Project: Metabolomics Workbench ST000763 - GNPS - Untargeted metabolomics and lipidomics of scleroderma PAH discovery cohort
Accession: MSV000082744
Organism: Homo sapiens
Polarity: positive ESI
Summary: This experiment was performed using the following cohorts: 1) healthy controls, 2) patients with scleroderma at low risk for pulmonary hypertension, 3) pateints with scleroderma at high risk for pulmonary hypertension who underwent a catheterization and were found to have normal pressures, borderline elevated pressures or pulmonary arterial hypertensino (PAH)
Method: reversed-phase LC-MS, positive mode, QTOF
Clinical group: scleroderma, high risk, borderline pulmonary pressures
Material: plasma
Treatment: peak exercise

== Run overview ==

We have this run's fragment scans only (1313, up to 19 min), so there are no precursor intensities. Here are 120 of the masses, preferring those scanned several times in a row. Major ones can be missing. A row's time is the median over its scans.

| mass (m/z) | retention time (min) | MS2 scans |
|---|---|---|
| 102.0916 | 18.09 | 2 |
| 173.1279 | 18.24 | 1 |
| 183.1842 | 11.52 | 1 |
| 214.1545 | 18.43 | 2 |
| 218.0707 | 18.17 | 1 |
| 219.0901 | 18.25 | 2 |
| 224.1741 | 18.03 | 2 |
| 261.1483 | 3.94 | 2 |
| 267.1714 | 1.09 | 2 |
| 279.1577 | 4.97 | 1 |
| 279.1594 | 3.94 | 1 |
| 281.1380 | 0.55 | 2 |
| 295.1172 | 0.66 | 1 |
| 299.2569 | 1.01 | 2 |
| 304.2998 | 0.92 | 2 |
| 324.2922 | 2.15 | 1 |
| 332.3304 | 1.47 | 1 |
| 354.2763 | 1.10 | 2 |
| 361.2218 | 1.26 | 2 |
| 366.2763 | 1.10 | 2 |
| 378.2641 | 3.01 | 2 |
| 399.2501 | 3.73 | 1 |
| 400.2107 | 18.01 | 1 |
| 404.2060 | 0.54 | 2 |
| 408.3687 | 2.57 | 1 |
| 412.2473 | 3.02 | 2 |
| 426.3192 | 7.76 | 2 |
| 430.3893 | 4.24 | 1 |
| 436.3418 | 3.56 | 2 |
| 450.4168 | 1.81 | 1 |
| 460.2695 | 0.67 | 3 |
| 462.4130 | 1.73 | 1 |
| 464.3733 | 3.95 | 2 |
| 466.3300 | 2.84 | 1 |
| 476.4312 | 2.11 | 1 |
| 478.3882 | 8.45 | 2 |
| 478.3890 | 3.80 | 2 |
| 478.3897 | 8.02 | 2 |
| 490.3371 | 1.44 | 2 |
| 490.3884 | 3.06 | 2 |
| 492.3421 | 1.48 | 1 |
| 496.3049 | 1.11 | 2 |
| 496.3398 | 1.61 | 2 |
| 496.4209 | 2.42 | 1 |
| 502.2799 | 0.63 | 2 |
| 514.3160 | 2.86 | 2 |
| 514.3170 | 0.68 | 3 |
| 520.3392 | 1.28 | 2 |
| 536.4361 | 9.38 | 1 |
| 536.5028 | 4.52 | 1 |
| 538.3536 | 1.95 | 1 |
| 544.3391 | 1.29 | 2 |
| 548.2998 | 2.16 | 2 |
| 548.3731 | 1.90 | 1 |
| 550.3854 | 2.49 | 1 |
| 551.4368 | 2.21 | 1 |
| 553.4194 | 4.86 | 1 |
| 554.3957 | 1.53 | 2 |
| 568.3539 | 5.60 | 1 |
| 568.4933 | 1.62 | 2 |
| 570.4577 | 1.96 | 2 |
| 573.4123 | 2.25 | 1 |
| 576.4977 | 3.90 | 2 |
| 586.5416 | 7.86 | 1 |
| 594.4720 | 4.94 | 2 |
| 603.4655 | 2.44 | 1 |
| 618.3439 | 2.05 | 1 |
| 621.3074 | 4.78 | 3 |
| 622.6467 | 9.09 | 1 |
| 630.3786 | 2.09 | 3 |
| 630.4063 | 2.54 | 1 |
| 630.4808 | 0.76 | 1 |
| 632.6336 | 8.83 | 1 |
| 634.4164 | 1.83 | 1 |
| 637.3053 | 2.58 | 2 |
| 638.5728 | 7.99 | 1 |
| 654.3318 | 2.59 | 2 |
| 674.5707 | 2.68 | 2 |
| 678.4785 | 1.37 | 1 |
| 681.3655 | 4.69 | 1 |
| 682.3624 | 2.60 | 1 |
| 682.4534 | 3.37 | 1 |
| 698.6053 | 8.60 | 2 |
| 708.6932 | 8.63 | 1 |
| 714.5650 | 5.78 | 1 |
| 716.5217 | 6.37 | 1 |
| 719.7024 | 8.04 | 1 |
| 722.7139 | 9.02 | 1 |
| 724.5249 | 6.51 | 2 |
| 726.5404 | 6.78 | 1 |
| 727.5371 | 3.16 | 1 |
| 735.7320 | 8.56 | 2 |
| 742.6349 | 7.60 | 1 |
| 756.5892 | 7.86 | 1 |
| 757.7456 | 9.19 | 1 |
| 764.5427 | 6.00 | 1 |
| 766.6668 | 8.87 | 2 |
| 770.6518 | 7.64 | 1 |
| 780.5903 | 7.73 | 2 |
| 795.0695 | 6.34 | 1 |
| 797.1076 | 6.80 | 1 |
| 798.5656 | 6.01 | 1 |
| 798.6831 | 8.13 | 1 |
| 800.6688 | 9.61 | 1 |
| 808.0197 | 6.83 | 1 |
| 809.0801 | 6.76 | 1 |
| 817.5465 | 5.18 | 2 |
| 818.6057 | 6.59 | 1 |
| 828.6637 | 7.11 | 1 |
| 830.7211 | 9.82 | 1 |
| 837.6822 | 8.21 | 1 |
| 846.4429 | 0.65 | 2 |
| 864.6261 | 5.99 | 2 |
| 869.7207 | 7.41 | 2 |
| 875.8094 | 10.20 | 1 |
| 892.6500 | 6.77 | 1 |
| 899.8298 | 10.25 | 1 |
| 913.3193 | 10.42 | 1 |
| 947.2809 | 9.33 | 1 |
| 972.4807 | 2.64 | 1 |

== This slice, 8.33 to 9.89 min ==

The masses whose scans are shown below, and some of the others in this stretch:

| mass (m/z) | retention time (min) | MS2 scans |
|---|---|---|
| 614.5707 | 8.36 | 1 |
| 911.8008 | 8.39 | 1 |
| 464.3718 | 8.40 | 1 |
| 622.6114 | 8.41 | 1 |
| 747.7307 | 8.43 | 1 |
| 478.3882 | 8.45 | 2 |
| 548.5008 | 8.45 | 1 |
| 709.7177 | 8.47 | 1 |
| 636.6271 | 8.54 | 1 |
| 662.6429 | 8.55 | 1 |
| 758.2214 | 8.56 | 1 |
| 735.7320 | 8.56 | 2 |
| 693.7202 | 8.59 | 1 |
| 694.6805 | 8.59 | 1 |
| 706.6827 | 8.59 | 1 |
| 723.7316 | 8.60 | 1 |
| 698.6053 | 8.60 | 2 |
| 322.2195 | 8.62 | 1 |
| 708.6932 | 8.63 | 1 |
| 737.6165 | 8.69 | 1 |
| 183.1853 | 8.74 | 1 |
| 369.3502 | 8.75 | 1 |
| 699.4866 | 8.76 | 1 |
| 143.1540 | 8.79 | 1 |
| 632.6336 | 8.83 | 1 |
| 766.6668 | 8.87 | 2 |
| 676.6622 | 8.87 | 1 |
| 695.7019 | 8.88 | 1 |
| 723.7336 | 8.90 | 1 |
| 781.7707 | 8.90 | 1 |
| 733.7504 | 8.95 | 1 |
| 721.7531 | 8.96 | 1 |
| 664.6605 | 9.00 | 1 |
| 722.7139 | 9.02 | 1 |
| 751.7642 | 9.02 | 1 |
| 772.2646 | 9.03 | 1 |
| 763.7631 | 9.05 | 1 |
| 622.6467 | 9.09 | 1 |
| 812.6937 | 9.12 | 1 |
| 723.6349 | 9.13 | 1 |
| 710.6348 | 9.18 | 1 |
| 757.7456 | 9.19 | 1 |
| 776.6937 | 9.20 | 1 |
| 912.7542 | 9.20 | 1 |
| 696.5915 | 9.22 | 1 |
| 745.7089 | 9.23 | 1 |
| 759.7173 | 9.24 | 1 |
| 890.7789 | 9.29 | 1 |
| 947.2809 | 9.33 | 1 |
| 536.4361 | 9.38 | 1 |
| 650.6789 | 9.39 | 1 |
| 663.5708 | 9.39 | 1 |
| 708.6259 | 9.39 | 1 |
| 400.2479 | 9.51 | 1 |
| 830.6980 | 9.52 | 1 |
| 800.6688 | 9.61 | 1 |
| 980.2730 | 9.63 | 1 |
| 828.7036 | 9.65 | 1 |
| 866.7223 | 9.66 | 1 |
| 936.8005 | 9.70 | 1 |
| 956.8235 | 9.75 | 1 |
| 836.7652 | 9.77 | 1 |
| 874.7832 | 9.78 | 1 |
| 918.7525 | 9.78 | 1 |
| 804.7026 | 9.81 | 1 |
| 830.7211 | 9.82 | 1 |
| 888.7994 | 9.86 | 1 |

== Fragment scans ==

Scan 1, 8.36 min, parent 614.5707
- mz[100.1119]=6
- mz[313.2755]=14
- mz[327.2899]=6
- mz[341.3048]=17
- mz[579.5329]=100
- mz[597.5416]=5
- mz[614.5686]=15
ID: Ion formula C37H76NO5+; adduct and structure open. Class: Glycerolipids.
Annotated peaks: 313.2755 C19H37O3+; 327.2899 C20H39O3+; 341.3048 C21H41O3+; 579.5329 C37H71O4+ (loss of H2O + NH3); 614.5686 C37H76NO5+ precursor

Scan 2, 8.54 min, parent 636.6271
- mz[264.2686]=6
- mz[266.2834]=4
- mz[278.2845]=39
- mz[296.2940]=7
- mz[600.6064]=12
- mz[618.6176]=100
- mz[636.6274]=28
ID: Ion formula C41H82NO3+; adduct and structure open. Class: Sphingolipids.
Annotated peaks: 264.2686 C18H34N+; 266.2834 C18H36N+; 278.2845 C19H36N+; 296.2940 C19H38NO+; 600.6064 C41H78NO+ (loss of 2 H2O); 618.6176 C41H80NO2+ (loss of H2O); 636.6274 C41H82NO3+ precursor

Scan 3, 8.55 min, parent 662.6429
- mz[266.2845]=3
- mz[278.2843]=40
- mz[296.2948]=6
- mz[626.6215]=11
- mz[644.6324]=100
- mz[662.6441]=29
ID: Ion formula C43H84NO3+; adduct and structure open.
Annotated peaks: 278.2843 C19H36N+; 296.2948 C19H38NO+; 626.6215 C43H80NO+ (loss of 2 H2O); 644.6324 C43H82NO2+ (loss of H2O); 662.6441 C43H84NO3+ precursor

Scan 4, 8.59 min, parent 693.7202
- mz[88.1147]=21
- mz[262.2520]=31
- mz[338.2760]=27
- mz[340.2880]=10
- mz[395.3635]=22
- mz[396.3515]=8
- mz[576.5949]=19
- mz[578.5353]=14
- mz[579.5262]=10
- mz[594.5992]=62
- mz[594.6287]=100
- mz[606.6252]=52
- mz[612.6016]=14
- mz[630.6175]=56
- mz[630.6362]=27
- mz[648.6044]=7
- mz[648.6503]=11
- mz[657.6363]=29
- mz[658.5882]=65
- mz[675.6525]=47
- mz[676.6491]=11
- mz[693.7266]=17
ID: Reads as inorganic or metal-containing ion.

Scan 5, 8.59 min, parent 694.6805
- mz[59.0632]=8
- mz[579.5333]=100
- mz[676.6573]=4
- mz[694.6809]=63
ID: Reads as inorganic or metal-containing ion.

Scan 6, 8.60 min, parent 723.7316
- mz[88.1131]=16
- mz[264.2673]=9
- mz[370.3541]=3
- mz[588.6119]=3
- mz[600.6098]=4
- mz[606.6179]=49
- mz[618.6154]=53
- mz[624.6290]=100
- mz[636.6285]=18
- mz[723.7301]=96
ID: Small ions: 88.1131 C5H14N+. Tentative formulas, best first: C46H95N2O3+ 0.48. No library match.

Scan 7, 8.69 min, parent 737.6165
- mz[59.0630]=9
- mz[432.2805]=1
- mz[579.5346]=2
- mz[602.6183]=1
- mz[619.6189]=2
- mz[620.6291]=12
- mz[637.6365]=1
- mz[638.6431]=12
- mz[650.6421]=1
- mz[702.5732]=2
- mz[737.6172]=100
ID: Best ion formula, uncertain: C47H81N2O4+. This ion alone may not settle the call.

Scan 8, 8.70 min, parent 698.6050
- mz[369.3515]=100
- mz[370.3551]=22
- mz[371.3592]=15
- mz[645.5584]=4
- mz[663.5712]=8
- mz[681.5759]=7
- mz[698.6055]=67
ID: Ion C45H80NO4+, likely [M+NH4]+ of C45H76O4; structure open. Class: Steroids and steroid derivatives.
Annotated peaks: 369.3515 C27H45+; 645.5584 C45H73O2+ (loss of 2 H2O + NH3); 663.5712 C45H75O3+ (loss of H2O + NH3); 698.6055 C45H80NO4+ precursor

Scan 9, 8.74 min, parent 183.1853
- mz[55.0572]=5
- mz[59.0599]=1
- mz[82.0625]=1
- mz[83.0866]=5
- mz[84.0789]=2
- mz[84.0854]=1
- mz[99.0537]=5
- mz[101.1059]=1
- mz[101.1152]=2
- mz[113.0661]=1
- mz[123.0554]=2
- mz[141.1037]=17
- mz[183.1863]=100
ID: Best ion formula, uncertain: C11H23N2+. This scan alone may not settle the call.

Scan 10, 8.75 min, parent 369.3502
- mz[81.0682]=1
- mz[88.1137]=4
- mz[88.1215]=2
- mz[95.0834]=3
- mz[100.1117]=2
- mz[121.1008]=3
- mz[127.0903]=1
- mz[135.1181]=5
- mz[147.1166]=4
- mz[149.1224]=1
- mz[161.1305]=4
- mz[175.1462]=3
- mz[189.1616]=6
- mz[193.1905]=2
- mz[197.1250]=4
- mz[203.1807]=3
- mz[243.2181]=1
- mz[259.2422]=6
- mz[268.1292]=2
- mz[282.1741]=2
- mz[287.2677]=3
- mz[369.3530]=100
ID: Small ions: 147.1166 C11H15+, 121.1008 C9H13+, 100.1117 C6H14N+. No formula scored well. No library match.

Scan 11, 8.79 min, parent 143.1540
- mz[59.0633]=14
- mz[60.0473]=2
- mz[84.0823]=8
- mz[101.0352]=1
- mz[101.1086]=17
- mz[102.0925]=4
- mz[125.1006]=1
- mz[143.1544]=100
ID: Best ion formula, uncertain: C8H19N2+. This ion alone may not settle the call.

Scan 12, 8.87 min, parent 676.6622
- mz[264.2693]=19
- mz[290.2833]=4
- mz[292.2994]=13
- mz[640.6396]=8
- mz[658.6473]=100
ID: Tentatively the lipid Cer 44:2;O2 (C44H85NO3, [M+H]+).
Annotated peaks: 264.2693 C18H34N+; 290.2833 C20H36N+; 292.2994 C20H38N+; 640.6396 C44H82NO+ (loss of 2 H2O); 658.6473 C44H84NO2+ (loss of H2O)

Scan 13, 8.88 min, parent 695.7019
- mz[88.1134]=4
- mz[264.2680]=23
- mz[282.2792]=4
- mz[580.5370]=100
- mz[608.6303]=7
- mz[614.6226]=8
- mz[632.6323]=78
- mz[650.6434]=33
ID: Best ion formula, uncertain: C44H91N2O3+.
Annotated peaks: 264.2680 C18H34N+; 614.6226 C42H80NO+; 632.6323 C42H82NO2+; 650.6434 C42H84NO3+ (loss of C2H7N)

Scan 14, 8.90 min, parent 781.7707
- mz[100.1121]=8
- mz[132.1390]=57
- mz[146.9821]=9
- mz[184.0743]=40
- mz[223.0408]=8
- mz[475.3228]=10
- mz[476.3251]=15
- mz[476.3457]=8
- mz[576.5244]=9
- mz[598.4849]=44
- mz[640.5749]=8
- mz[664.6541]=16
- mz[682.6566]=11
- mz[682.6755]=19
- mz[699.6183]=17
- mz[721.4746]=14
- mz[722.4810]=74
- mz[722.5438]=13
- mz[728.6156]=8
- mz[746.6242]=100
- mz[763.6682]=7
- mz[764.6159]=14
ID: Small ions: 132.1390 C7H18NO+, 100.1121 C6H14N+. No formula scored well. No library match.

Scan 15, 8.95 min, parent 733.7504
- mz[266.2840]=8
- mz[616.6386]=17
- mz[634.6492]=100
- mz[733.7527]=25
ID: Tentative formulas, best first: C48H97N2O2+ 0.59. If C48H97N2O2+: assigned ions: 634.6492 C42H84NO2+, 616.6386 C42H82NO+, 266.2840 C18H36N+. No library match.

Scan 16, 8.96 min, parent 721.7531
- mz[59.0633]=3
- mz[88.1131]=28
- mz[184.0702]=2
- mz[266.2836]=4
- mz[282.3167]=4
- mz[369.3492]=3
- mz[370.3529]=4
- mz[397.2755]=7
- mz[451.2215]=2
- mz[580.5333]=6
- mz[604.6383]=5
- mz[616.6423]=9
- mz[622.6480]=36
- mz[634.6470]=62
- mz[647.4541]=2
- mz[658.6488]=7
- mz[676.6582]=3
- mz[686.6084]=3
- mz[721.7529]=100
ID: Tentative formulas, best first: C47H97N2O2+ 0.53. If C47H97N2O2+: fragment formulas: 634.6470 C42H84NO2+, 622.6480 C41H84NO2+, 604.6383 C41H82NO+, 369.3492 C22H45N2O2+, 282.3167 C19H40N+, 266.2836 C18H36N+, 88.1131 C5H14N+. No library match.

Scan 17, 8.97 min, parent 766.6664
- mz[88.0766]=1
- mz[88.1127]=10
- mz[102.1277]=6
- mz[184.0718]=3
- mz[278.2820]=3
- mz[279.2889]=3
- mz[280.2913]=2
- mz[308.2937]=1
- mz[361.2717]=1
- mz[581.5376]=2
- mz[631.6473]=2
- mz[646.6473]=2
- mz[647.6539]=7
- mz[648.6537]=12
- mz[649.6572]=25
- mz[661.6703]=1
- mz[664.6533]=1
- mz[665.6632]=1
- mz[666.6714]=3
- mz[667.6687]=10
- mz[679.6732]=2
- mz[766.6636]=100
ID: Small ions: 102.1277 C6H16N+, 88.1127 C5H14N+, 88.0766 C4H10NO+. No formula scored well. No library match.

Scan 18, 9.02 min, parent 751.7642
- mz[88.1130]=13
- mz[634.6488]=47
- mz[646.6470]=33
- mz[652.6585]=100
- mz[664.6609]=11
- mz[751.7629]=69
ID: Small ions: 88.1130 C5H14N+. Tentative formulas, best first: C48H99N2O3+ 0.25. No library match.

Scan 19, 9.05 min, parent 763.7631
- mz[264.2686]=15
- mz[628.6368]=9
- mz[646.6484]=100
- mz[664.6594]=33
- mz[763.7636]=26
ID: Ion C49H99N2O3+, likely [M+NH4]+ of C49H95NO3; structure open.
Annotated peaks: 264.2686 C18H34N+; 646.6484 C43H84NO2+ (loss of C6H15NO); 664.6594 C43H86NO3+ (loss of C6H13N); 763.7636 C49H99N2O3+ precursor

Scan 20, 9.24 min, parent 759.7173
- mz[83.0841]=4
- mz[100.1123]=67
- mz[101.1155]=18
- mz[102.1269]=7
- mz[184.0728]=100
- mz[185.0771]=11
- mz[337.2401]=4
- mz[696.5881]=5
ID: Small ions: 102.1269 C6H16N+, 100.1123 C6H14N+. No formula scored well. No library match.

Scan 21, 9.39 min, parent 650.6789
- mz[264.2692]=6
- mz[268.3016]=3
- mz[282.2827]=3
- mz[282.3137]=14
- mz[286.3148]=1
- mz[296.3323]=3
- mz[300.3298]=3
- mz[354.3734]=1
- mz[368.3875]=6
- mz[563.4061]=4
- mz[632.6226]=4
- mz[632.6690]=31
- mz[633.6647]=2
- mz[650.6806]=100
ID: Ion C43H88NO2+, likely [M+H]+ of C43H87NO2; structure open.
Chance of each structure for C43H87NO2 [M+H]+: CCCCCCCCCCCCCCCCCCCCCCCC(=O)NC(CC)C(O)CCCCCCCCCCCCCCC (in silico): 8%; CCCCCCCCCCCCCCCCCCCCCCCC(=O)NC(C)C(O)CCCCCCCCCCCCCCCC (in silico): 7%; other: 85%
Annotated peaks: 264.2692 C18H34N+; 268.3016 C18H38N+; 296.3323 C20H42N+; 368.3875 C24H50NO+; 632.6690 C43H86NO+ (loss of H2O); 650.6806 C43H88NO2+ precursor

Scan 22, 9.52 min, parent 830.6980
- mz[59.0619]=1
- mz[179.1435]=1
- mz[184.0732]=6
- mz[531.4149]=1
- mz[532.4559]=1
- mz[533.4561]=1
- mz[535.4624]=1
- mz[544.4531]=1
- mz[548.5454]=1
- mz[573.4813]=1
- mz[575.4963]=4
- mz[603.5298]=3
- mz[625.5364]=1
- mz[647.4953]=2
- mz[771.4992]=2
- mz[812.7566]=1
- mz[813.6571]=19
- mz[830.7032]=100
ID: Best ion formula, uncertain: C48H97NO7P+.

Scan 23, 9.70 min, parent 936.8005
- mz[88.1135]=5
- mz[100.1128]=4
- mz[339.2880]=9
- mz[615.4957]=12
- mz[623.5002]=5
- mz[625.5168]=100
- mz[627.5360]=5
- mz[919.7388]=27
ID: Lipid: TG 57:7 (C60H102O6, [M+NH4]+).
Annotated peaks: 339.2880 C21H39O3+; 615.4957 C39H67O5+; 623.5002 C41H67O4+; 625.5168 C41H69O4+; 627.5360 C41H71O4+

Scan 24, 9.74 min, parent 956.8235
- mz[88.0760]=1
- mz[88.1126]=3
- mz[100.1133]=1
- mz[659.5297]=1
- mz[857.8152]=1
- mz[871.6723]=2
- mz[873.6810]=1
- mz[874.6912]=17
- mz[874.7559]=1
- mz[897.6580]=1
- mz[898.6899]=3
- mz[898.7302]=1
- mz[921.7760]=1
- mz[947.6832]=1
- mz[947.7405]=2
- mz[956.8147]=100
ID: Small ions: 88.1126 C5H14N+, 88.0760 C4H10NO+. No formula scored well. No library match.

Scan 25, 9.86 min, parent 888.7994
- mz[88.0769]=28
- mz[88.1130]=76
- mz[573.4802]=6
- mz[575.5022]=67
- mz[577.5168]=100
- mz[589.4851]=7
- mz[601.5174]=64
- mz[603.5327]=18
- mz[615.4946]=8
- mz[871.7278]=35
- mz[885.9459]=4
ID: Ion formula C56H106NO6+; adduct and structure open.
Annotated peaks: 575.5022 C37H67O4+; 577.5168 C37H69O4+; 589.4851 C37H65O5+; 601.5174 C39H69O4+; 603.5327 C39H71O4+

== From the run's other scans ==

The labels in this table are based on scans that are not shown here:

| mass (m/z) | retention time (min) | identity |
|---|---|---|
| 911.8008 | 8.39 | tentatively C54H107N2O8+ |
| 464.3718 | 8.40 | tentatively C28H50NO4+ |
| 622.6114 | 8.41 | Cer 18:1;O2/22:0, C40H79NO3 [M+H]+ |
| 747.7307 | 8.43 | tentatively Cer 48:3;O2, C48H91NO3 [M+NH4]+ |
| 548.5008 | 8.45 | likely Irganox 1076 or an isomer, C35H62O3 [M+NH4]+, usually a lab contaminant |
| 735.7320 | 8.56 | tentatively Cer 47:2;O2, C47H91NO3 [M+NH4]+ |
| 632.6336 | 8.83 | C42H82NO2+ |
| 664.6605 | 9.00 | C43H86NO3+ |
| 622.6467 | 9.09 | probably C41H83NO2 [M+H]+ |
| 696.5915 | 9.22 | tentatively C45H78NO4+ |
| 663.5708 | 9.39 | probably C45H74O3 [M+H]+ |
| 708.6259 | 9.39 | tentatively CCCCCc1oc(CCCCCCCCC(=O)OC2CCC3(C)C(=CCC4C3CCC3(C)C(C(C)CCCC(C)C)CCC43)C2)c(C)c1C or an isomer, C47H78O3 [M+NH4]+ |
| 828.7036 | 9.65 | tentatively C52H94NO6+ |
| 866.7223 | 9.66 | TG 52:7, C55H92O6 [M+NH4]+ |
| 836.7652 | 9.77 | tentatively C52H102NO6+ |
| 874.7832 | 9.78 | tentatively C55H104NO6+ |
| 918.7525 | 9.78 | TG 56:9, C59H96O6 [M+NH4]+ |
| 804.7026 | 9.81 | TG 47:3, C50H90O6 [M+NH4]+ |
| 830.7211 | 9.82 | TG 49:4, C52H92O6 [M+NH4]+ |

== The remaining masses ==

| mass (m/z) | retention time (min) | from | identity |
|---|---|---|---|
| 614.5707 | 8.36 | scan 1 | C37H76NO5+ |
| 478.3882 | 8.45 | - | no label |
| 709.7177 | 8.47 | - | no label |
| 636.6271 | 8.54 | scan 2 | C41H82NO3+ |
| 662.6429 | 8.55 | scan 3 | C43H84NO3+ |
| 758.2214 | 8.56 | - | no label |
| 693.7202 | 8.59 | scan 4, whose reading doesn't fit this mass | no label |
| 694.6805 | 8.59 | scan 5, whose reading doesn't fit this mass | no label |
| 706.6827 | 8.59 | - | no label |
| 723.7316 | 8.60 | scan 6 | no label |
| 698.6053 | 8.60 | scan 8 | probably C45H76O4 [M+NH4]+ |
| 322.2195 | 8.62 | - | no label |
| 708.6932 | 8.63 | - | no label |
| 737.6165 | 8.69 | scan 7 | tentatively C47H81N2O4+ |
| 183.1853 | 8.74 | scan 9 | tentatively C11H23N2+ |
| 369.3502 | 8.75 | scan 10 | no label |
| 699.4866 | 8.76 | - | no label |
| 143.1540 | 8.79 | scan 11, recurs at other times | tentatively C8H19N2+ (perhaps background, or a peak's tail) |
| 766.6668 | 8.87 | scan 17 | no label |
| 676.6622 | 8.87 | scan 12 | tentatively Cer 44:2;O2, C44H85NO3 [M+H]+ |
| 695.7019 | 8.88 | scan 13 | tentatively C44H91N2O3+ |
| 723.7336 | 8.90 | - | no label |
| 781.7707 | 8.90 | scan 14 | no label |
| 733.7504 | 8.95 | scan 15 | no label |
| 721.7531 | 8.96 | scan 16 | no label |
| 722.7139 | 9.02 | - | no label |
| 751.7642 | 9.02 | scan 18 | no label |
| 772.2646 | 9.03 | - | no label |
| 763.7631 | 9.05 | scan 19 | probably C49H95NO3 [M+NH4]+ |
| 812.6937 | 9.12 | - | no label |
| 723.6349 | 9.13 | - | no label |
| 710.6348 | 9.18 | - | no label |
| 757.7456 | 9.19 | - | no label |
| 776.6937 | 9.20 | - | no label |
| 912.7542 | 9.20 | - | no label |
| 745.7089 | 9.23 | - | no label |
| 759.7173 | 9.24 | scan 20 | no label |
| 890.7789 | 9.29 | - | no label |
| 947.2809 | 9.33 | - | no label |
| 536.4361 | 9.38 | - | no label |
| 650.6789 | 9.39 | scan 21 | probably C43H87NO2 [M+H]+ |
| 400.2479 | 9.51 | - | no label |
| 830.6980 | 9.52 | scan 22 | tentatively C48H97NO7P+ |
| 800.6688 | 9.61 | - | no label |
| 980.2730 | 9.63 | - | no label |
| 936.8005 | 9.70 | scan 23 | TG 57:7, C60H102O6 [M+NH4]+ |
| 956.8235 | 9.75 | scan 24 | no label |
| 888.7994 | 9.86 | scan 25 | C56H106NO6+ |